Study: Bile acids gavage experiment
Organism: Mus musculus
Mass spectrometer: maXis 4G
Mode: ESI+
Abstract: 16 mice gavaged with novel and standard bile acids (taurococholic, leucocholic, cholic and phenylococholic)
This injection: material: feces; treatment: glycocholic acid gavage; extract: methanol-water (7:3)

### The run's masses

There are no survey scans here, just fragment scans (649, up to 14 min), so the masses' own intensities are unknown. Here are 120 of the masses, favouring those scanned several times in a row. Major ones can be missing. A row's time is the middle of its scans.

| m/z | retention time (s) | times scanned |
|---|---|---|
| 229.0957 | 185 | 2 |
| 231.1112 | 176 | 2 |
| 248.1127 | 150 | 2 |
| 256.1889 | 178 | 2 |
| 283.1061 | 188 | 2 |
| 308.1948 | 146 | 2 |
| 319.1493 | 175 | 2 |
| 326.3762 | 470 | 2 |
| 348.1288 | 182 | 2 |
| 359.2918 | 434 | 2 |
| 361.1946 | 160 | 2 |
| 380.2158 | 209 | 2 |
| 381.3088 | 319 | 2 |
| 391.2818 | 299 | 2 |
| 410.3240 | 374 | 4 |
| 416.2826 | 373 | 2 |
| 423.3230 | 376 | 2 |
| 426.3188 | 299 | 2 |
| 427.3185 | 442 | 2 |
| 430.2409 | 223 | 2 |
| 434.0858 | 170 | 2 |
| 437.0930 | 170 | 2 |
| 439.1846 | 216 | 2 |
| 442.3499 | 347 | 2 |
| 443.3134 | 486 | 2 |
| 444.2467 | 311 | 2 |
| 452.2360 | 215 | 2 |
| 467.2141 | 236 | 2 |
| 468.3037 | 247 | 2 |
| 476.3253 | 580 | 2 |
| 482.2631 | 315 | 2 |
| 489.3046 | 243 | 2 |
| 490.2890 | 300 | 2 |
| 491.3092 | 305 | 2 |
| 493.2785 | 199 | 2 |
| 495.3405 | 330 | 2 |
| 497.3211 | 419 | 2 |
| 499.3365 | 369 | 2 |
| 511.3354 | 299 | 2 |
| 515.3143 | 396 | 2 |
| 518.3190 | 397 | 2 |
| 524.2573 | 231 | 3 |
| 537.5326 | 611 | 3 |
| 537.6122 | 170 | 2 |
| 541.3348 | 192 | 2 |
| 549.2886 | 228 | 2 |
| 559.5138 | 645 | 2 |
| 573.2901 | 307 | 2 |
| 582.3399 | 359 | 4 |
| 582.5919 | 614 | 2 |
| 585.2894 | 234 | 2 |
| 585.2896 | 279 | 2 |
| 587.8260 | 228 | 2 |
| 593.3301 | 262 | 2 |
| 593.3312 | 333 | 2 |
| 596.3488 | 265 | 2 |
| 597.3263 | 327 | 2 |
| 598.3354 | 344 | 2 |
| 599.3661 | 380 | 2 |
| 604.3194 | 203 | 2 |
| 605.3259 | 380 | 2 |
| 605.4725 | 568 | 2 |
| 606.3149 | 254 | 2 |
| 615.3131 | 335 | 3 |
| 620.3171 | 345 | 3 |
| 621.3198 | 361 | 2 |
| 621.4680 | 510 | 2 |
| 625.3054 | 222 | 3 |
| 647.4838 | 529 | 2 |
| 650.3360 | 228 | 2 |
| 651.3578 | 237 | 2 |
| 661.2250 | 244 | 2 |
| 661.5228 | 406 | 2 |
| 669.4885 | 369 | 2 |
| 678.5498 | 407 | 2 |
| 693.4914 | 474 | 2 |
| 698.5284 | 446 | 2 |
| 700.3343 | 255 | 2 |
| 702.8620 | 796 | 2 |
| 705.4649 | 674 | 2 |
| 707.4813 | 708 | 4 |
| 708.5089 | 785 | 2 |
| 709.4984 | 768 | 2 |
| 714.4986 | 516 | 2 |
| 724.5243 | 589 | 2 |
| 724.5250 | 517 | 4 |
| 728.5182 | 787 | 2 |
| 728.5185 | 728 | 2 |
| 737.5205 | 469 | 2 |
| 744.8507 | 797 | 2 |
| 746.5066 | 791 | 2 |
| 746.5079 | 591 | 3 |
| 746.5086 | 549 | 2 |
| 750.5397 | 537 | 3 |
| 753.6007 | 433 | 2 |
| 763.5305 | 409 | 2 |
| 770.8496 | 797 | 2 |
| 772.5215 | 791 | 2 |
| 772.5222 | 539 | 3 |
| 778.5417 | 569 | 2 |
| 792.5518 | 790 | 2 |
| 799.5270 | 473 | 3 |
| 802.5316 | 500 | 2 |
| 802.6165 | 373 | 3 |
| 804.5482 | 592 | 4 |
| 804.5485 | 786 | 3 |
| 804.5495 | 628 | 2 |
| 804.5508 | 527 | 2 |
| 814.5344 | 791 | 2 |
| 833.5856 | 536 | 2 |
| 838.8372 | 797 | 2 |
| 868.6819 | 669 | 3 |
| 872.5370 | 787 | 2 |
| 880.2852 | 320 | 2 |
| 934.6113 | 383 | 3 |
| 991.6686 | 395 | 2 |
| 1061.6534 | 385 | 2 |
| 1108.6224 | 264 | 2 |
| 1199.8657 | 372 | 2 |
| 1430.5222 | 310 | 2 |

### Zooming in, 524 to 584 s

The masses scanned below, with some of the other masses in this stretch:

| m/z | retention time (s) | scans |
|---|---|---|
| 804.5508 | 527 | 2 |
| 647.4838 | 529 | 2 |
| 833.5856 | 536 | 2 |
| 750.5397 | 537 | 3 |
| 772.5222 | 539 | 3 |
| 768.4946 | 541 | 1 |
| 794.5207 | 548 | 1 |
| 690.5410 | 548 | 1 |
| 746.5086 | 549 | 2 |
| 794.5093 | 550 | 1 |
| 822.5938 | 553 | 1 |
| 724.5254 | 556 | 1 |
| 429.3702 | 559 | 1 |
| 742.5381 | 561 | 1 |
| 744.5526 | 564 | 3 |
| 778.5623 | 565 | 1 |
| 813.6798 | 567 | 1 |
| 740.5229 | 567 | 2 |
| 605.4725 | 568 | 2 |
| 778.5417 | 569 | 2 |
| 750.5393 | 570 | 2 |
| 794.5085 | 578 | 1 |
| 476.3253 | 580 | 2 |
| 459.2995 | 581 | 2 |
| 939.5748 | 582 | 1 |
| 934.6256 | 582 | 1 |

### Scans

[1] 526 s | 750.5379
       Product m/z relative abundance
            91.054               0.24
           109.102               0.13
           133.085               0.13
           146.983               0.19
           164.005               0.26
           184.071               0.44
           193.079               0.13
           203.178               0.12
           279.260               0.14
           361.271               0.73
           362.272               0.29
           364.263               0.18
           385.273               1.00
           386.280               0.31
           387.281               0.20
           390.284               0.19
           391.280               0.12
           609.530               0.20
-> Best ion formula, uncertain: C43H77NO7P+. Estimated probability 0.74. Class: Glycerophospholipids.
Peak formulas, by exact mass:
  391.280: C24H39O4+
  386.280: C21H41NO3P+
  361.271: C23H37O3+
  203.178: C15H23+
  146.983: C4H4O4P+
  109.102: C8H13+
  91.054: C7H7+

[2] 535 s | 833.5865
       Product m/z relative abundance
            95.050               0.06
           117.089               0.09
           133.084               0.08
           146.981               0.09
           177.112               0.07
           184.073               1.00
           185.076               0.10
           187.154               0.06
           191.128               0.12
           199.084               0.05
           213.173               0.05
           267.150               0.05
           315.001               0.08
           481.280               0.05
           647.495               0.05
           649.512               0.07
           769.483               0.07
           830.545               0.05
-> Likely the lipid PC 40:7 (C48H82NO8P, [M+H]+). The selected precursor is its M+1 isotope peak. Estimated probability 0.71.

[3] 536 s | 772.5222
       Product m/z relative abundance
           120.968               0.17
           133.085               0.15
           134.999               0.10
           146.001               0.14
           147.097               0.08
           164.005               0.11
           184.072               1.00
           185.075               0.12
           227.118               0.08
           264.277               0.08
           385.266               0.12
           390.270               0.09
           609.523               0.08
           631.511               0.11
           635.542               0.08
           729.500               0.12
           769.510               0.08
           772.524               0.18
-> Best ion formula, uncertain: C45H75NO7P+. This scan alone may not settle the call. Estimated probability 0.72.
Peak formulas, by exact mass:
  772.524: precursor
  635.542: C43H71O3+
  631.511: C43H67O3+
  609.523: C41H69O3+
  184.072: C5H15NO4P+
  146.001: C4H5NO3P+
  120.968: C2H2O4P+

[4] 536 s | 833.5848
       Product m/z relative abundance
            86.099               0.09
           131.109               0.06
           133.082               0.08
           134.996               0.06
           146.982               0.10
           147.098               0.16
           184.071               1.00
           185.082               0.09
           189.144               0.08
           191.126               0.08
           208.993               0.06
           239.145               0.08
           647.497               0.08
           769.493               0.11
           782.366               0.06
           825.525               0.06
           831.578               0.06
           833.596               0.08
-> Best ion formula, uncertain: C48H83NO8P+. The selected precursor is its M+1 isotope peak. Estimated probability 0.80.

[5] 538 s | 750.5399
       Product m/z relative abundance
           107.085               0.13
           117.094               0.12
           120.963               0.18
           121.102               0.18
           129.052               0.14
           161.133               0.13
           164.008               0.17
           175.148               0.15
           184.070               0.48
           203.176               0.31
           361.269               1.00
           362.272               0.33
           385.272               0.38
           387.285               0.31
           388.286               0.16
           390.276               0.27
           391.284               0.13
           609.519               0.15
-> Ion formula C43H77NO7P+; adduct and structure open.

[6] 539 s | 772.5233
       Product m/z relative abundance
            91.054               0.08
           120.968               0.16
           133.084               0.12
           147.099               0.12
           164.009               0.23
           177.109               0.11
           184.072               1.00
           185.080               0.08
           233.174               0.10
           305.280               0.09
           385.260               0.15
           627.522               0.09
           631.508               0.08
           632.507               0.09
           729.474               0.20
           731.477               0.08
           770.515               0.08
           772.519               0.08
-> Best ion formula, uncertain: C45H75NO7P+. This scan alone may not settle the call. Estimated probability 0.75.
Peak formulas, by exact mass:
  631.508: C43H67O3+
  233.174: C12H25O4+
  185.080: C9H13O4+
  184.072: C5H15NO4P+
  120.968: C2H2O4P+
  91.054: C7H7+

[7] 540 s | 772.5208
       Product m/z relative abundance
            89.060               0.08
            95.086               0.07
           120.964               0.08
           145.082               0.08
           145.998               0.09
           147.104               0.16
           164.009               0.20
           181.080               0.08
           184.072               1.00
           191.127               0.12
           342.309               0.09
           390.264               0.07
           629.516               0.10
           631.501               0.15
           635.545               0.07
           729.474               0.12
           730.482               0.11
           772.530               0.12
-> Best ion formula, uncertain: C45H75NO7P+. This scan alone may not settle the call. Estimated probability 0.71.
Peak formulas, by exact mass:
  772.530: precursor
  730.482: C42H69NO7P+ loss of C3H6
  390.264: C23H36NO4+
  191.127: C9H19O4+
  184.072: C5H15NO4P+
  95.086: C7H11+

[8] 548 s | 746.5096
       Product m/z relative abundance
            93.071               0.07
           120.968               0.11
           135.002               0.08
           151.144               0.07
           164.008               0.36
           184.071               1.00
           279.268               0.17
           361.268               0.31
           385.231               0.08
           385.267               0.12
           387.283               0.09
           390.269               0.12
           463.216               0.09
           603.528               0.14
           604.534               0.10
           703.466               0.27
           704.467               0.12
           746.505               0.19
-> Best ion formula, uncertain: C41H74NNaO7P+. Estimated probability 0.59.
Peak formulas, by exact mass:
  746.505: precursor
  703.466: C39H69NaO7P+ loss of C2H5N
  279.268: C19H35O+
  164.008: C2H8NNaO4P+
  120.968: C2H2O4P+
  93.071: C7H9+

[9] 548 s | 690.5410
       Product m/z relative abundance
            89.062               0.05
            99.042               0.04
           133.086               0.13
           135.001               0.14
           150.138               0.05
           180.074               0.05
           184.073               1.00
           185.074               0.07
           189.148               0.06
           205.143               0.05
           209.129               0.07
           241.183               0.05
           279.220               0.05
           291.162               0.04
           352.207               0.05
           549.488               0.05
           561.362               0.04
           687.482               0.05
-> ether phosphatidylcholine; PC O-30:1; C38H76NO7P; [M+H]+.
Peak formulas, by exact mass:
  549.488: C35H65O4+
  209.129: C9H22O3P+
  205.143: C10H21O4+
  189.148: C10H21O3+
  184.073: C5H15NO4P+

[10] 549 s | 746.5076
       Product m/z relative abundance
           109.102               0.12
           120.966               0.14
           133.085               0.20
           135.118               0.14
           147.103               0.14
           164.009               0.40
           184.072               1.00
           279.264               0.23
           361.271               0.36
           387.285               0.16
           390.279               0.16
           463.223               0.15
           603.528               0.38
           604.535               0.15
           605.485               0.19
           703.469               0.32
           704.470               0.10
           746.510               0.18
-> Best ion formula, uncertain: C41H74NNaO7P+. This ion alone may not settle the call. Estimated probability 0.83.
Peak formulas, by exact mass:
  746.510: precursor
  703.469: C39H69NaO7P+ loss of C2H5N
  463.223: C23H37NaO6P+
  387.285: C23H40NaO3+
  279.264: C17H36NaO+
  147.103: C7H15O3+
  135.118: C10H15+
  109.102: C8H13+

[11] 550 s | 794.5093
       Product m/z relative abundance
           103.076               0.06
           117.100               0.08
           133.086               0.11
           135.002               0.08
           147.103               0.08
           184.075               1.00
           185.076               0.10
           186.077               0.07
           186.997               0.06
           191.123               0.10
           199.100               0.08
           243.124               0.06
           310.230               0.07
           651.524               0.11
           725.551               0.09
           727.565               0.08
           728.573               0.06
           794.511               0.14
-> Best ion formula, uncertain: C45H74NNaO7P+. This ion alone may not settle the call. Estimated probability 0.68.
Peak formulas, by exact mass:
  794.511: precursor
  103.076: C5H11O2+

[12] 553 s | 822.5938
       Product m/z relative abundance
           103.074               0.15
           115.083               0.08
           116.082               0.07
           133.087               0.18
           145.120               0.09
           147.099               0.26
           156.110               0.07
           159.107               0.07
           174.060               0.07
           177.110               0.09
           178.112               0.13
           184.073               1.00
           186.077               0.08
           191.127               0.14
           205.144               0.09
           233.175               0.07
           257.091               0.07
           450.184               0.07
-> Best ion formula, uncertain: C47H85NO8P+. Estimated probability 0.74.
Peak formulas, by exact mass:
  233.175: C12H25O4+
  205.144: C10H21O4+
  191.127: C9H19O4+
  184.073: C5H15NO4P+

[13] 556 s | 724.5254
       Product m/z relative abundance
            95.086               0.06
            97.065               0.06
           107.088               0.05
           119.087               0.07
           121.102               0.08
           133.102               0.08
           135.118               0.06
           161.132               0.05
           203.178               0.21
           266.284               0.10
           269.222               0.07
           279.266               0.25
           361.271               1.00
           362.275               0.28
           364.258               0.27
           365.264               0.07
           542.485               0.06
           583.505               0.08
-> A weak lead: PE O-36:5, C41H74NO7P, [M+H]+. Estimated probability 0.54.
Peak formulas, by exact mass:
  583.505: C39H67O3+
  364.258: C18H39NO4P+
  361.271: C23H37O3+
  279.266: C19H35O+
  266.284: C18H36N+
  203.178: C15H23+
  161.132: C12H17+
  135.118: C10H15+
  133.102: C10H13+
  121.102: C9H13+
  119.087: C9H11+
  97.065: C6H9O+
  95.086: C7H11+

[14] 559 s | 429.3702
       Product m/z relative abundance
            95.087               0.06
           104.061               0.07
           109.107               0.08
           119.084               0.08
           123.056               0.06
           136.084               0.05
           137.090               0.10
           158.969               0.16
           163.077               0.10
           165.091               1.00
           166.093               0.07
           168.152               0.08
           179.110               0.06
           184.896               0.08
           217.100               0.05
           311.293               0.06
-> Best ion formula, uncertain: C29H49O2+. Estimated probability 0.54.
Peak formulas, by exact mass:
  311.293: C20H39O2+
  165.091: C10H13O2+
  95.087: C7H11+

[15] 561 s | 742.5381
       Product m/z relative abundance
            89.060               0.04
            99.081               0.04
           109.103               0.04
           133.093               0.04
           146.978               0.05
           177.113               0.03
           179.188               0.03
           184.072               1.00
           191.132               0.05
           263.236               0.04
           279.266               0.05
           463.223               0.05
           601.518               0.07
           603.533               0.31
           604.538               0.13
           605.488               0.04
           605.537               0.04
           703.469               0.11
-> Best ion formula, uncertain: C41H77NO8P+. Estimated probability 0.80. Class: Glycerophospholipids.
Peak formulas, by exact mass:
  605.488: C34H70O6P+
  603.533: C39H71O4+
  601.518: C39H69O4+
  279.266: C19H35O+
  263.236: C18H31O+
  184.072: C5H15NO4P+

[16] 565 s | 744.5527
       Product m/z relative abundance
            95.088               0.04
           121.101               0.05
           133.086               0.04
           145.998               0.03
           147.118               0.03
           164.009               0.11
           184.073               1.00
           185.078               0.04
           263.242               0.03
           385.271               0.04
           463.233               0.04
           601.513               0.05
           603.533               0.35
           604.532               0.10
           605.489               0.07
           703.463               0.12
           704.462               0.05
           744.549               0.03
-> Best ion formula, uncertain: C41H79NO8P+. Estimated probability 0.85. Class: Glycerophospholipids. This scan alone may not settle the call.
Peak formulas, by exact mass:
  744.549: precursor
  605.489: C34H70O6P+
  604.532: C38H70NO4+
  603.533: C39H71O4+
  184.073: C5H15NO4P+
  121.101: C9H13+

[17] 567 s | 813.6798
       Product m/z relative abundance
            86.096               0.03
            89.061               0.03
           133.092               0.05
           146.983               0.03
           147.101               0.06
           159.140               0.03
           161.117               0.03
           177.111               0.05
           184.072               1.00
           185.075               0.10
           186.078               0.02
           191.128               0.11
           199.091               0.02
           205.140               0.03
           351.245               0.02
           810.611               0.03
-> Ion C47H94N2O6P+, likely [M+H]+ of C47H93N2O6P; structure open. Estimated probability 0.90.
Peak formulas, by exact mass:
  184.072: C5H15NO4P+
  147.101: C7H15O3+

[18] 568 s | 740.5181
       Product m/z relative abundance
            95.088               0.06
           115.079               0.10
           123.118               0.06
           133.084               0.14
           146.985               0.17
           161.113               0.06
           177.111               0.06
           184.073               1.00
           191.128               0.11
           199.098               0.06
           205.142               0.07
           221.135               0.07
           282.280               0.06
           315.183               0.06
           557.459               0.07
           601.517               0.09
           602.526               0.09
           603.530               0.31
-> Best ion formula, uncertain: C41H75NO8P+.
Peak formulas, by exact mass:
  601.517: C39H69O4+
  282.280: C18H36NO+
  205.142: C10H21O4+
  191.128: C9H19O4+
  184.073: C5H15NO4P+
  146.985: C4H4O4P+
  123.118: C9H15+

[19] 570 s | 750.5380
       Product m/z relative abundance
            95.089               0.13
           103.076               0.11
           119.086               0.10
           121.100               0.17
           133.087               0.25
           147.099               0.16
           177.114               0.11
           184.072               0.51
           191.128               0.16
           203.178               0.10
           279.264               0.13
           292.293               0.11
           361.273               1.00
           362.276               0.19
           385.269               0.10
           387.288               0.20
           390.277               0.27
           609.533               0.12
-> Ion formula C43H77NO7P+; adduct and structure open. Estimated probability 0.95. Class: Glycerophospholipids.
Peak formulas, by exact mass:
  609.533: C38H74O3P+
  387.288: C25H39O3+
  361.273: C23H37O3+
  203.178: C15H23+
  191.128: C9H19O4+
  184.072: C5H15NO4P+
  121.100: C9H13+
  119.086: C9H11+
  103.076: C5H11O2+

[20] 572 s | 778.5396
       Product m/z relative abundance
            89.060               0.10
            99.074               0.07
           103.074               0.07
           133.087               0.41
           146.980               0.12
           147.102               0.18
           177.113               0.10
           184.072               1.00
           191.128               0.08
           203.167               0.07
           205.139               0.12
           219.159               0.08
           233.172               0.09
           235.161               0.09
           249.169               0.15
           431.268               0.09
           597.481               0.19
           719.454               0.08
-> Ion C44H77NO8P+, likely [M+H]+ of C44H76NO8P; structure open. Estimated probability 0.78. Class: Glycerophospholipids. This scan alone may not settle the call.
Peak formulas, by exact mass:
  431.268: C26H40O3P+
  249.169: C12H25O5+
  219.159: C11H23O4+
  191.128: C9H19O4+
  184.072: C5H15NO4P+
  147.102: C7H15O3+

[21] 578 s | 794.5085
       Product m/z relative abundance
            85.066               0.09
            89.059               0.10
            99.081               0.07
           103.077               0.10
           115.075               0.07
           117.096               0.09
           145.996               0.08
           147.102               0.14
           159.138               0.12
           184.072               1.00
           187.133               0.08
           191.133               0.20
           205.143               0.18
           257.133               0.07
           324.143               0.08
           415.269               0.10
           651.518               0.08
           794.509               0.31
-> Fragments with one fitting formula: 99.081 C6H11O+, 89.059 C4H9O2+, 85.066 C5H9O+. No formula scored well. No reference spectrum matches.

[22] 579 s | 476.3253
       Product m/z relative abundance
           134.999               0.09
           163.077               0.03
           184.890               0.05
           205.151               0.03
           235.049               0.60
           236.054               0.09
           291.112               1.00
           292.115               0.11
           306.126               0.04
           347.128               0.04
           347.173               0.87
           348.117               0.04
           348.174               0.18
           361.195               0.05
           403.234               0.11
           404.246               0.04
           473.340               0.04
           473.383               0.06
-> Ion formula C28H47NO3P+; adduct and structure open. This scan alone may not settle the call. Some main peaks are unassigned, so the spectrum may be mixed.

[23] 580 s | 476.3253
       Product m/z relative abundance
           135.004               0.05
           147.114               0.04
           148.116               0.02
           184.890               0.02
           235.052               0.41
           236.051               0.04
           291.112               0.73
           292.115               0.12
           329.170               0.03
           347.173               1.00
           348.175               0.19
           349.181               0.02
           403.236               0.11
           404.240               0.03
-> Best ion formula, uncertain: C28H47NO3P+.

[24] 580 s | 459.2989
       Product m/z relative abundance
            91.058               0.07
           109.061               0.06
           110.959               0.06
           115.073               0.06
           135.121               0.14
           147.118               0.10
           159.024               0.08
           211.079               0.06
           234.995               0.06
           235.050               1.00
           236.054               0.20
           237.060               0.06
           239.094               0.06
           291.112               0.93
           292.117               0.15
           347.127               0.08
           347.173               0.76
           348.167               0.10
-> Ion C28H44O3P+, likely [M+H]+ of C28H43O3P; structure open. Estimated probability 0.88. Class: Benzene and substituted derivatives.
Possible structures for C28H43O3P [M+H]+ (probability):
  bis(2,4-ditert-butylphenyl) hydrogen phosphite, CC(C)(C)c1ccc(OP(O)Oc2ccc(C(C)(C)C)cc2C(C)(C)C)c(C(C)(C)C)c1 (0.49)
  bis(3,5-ditert-butylphenyl) hydrogen phosphite, CC(C)(C)c1cc(OP(O)Oc2cc(C(C)(C)C)cc(C(C)(C)C)c2)cc(C(C)(C)C)c1 (0.03)
  bis(3,4-ditert-butylphenyl) hydrogen phosphite, CC(C)(C)c1ccc(OP(O)Oc2ccc(C(C)(C)C)c(C(C)(C)C)c2)cc1C(C)(C)C (0.03)
  not listed (0.45)
Peak formulas, by exact mass:
  347.173: C20H28O3P+
  291.112: C16H20O3P+
  235.050: C12H12O3P+
  147.118: C11H15+

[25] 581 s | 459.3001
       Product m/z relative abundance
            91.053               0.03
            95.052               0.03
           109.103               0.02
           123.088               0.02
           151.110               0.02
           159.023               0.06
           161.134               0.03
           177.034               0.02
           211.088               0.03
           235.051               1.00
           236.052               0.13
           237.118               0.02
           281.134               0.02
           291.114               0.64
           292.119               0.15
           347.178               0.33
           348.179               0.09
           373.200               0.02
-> Ion C28H44O3P+, likely [M+H]+ of C28H43O3P; structure open. Estimated probability 0.89.
Possible structures for C28H43O3P [M+H]+ (probability):
  bis(2,4-ditert-butylphenyl) hydrogen phosphite, CC(C)(C)c1ccc(OP(O)Oc2ccc(C(C)(C)C)cc2C(C)(C)C)c(C(C)(C)C)c1 (0.49)
  bis(3,5-ditert-butylphenyl) hydrogen phosphite, CC(C)(C)c1cc(OP(O)Oc2cc(C(C)(C)C)cc(C(C)(C)C)c2)cc(C(C)(C)C)c1 (0.03)
  bis(3,4-ditert-butylphenyl) hydrogen phosphite, CC(C)(C)c1ccc(OP(O)Oc2ccc(C(C)(C)C)c(C(C)(C)C)c2)cc1C(C)(C)C (0.03)
  not listed (0.45)
Peak formulas, by exact mass:
  347.178: C20H28O3P+
  291.114: C16H20O3P+
  235.051: C12H12O3P+

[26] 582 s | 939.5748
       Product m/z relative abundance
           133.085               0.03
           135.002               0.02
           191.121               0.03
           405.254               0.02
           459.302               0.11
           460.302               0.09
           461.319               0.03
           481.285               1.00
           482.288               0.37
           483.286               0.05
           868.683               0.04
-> Comes out with scan 24, and together they fit one molecule, C28H43O3P, as [M+H]+ there and [2M+Na]+ here. That would make the ion C56H86NaO6P2+.

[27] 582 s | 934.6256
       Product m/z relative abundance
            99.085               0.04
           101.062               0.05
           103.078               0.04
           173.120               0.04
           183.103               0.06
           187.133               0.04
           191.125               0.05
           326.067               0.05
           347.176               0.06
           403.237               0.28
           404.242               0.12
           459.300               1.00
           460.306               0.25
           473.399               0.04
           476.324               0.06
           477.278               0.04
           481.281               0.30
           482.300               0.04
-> Elutes with scan 24, and the two masses fit one molecule, C28H43O3P, as [M+H]+ there and [2M+NH4]+ here. So this ion is probably C56H90NO6P2+.
Peak formulas, by exact mass:
  187.133: C10H19O3+

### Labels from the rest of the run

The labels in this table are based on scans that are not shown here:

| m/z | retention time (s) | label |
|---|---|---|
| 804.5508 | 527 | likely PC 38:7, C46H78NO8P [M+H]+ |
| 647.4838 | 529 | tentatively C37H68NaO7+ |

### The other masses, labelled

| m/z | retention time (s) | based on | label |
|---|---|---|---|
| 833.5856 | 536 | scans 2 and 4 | perhaps an isotope peak of C48H83NO8P+ |
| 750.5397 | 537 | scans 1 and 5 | tentatively C43H77NO7P+ |
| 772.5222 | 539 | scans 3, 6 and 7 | tentatively C45H75NO7P+ |
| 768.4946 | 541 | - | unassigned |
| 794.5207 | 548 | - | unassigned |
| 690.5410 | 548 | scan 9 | PC O-30:1, C38H76NO7P [M+H]+ |
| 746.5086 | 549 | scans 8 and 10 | tentatively C41H74NNaO7P+ |
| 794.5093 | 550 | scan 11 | tentatively C45H74NNaO7P+ |
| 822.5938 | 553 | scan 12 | tentatively C47H85NO8P+ |
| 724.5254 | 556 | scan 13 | tentatively PE O-36:5, C41H74NO7P [M+H]+ |
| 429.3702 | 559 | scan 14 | tentatively C29H49O2+ |
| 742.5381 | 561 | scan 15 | tentatively C41H77NO8P+ |
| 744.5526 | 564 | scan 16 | tentatively C41H79NO8P+ |
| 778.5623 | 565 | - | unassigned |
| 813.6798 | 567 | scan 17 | probably C47H93N2O6P [M+H]+ |
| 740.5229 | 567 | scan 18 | tentatively C41H75NO8P+ |
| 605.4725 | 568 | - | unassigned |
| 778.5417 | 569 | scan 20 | probably C44H76NO8P [M+H]+ |
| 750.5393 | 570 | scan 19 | C43H77NO7P+ |
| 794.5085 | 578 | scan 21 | unassigned |
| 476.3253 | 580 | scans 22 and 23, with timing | probably [M+NH4]+ of the molecule that gives 459.2995 (C28H43O3P) |
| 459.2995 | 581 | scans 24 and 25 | probably C28H43O3P [M+H]+ |
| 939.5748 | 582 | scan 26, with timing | probably [2M+Na]+ of the molecule that gives 459.2995 (C28H43O3P) |
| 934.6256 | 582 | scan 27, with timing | probably [2M+NH4]+ of the molecule that gives 459.2995 (C28H43O3P) |

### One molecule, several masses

- At 581 s, 4 masses probably come from one molecule, C28H43O3P: 459.2995 [M+H]+, 476.3253 [M+NH4]+, 939.5748 [2M+Na]+ and 934.6256 [2M+NH4]+.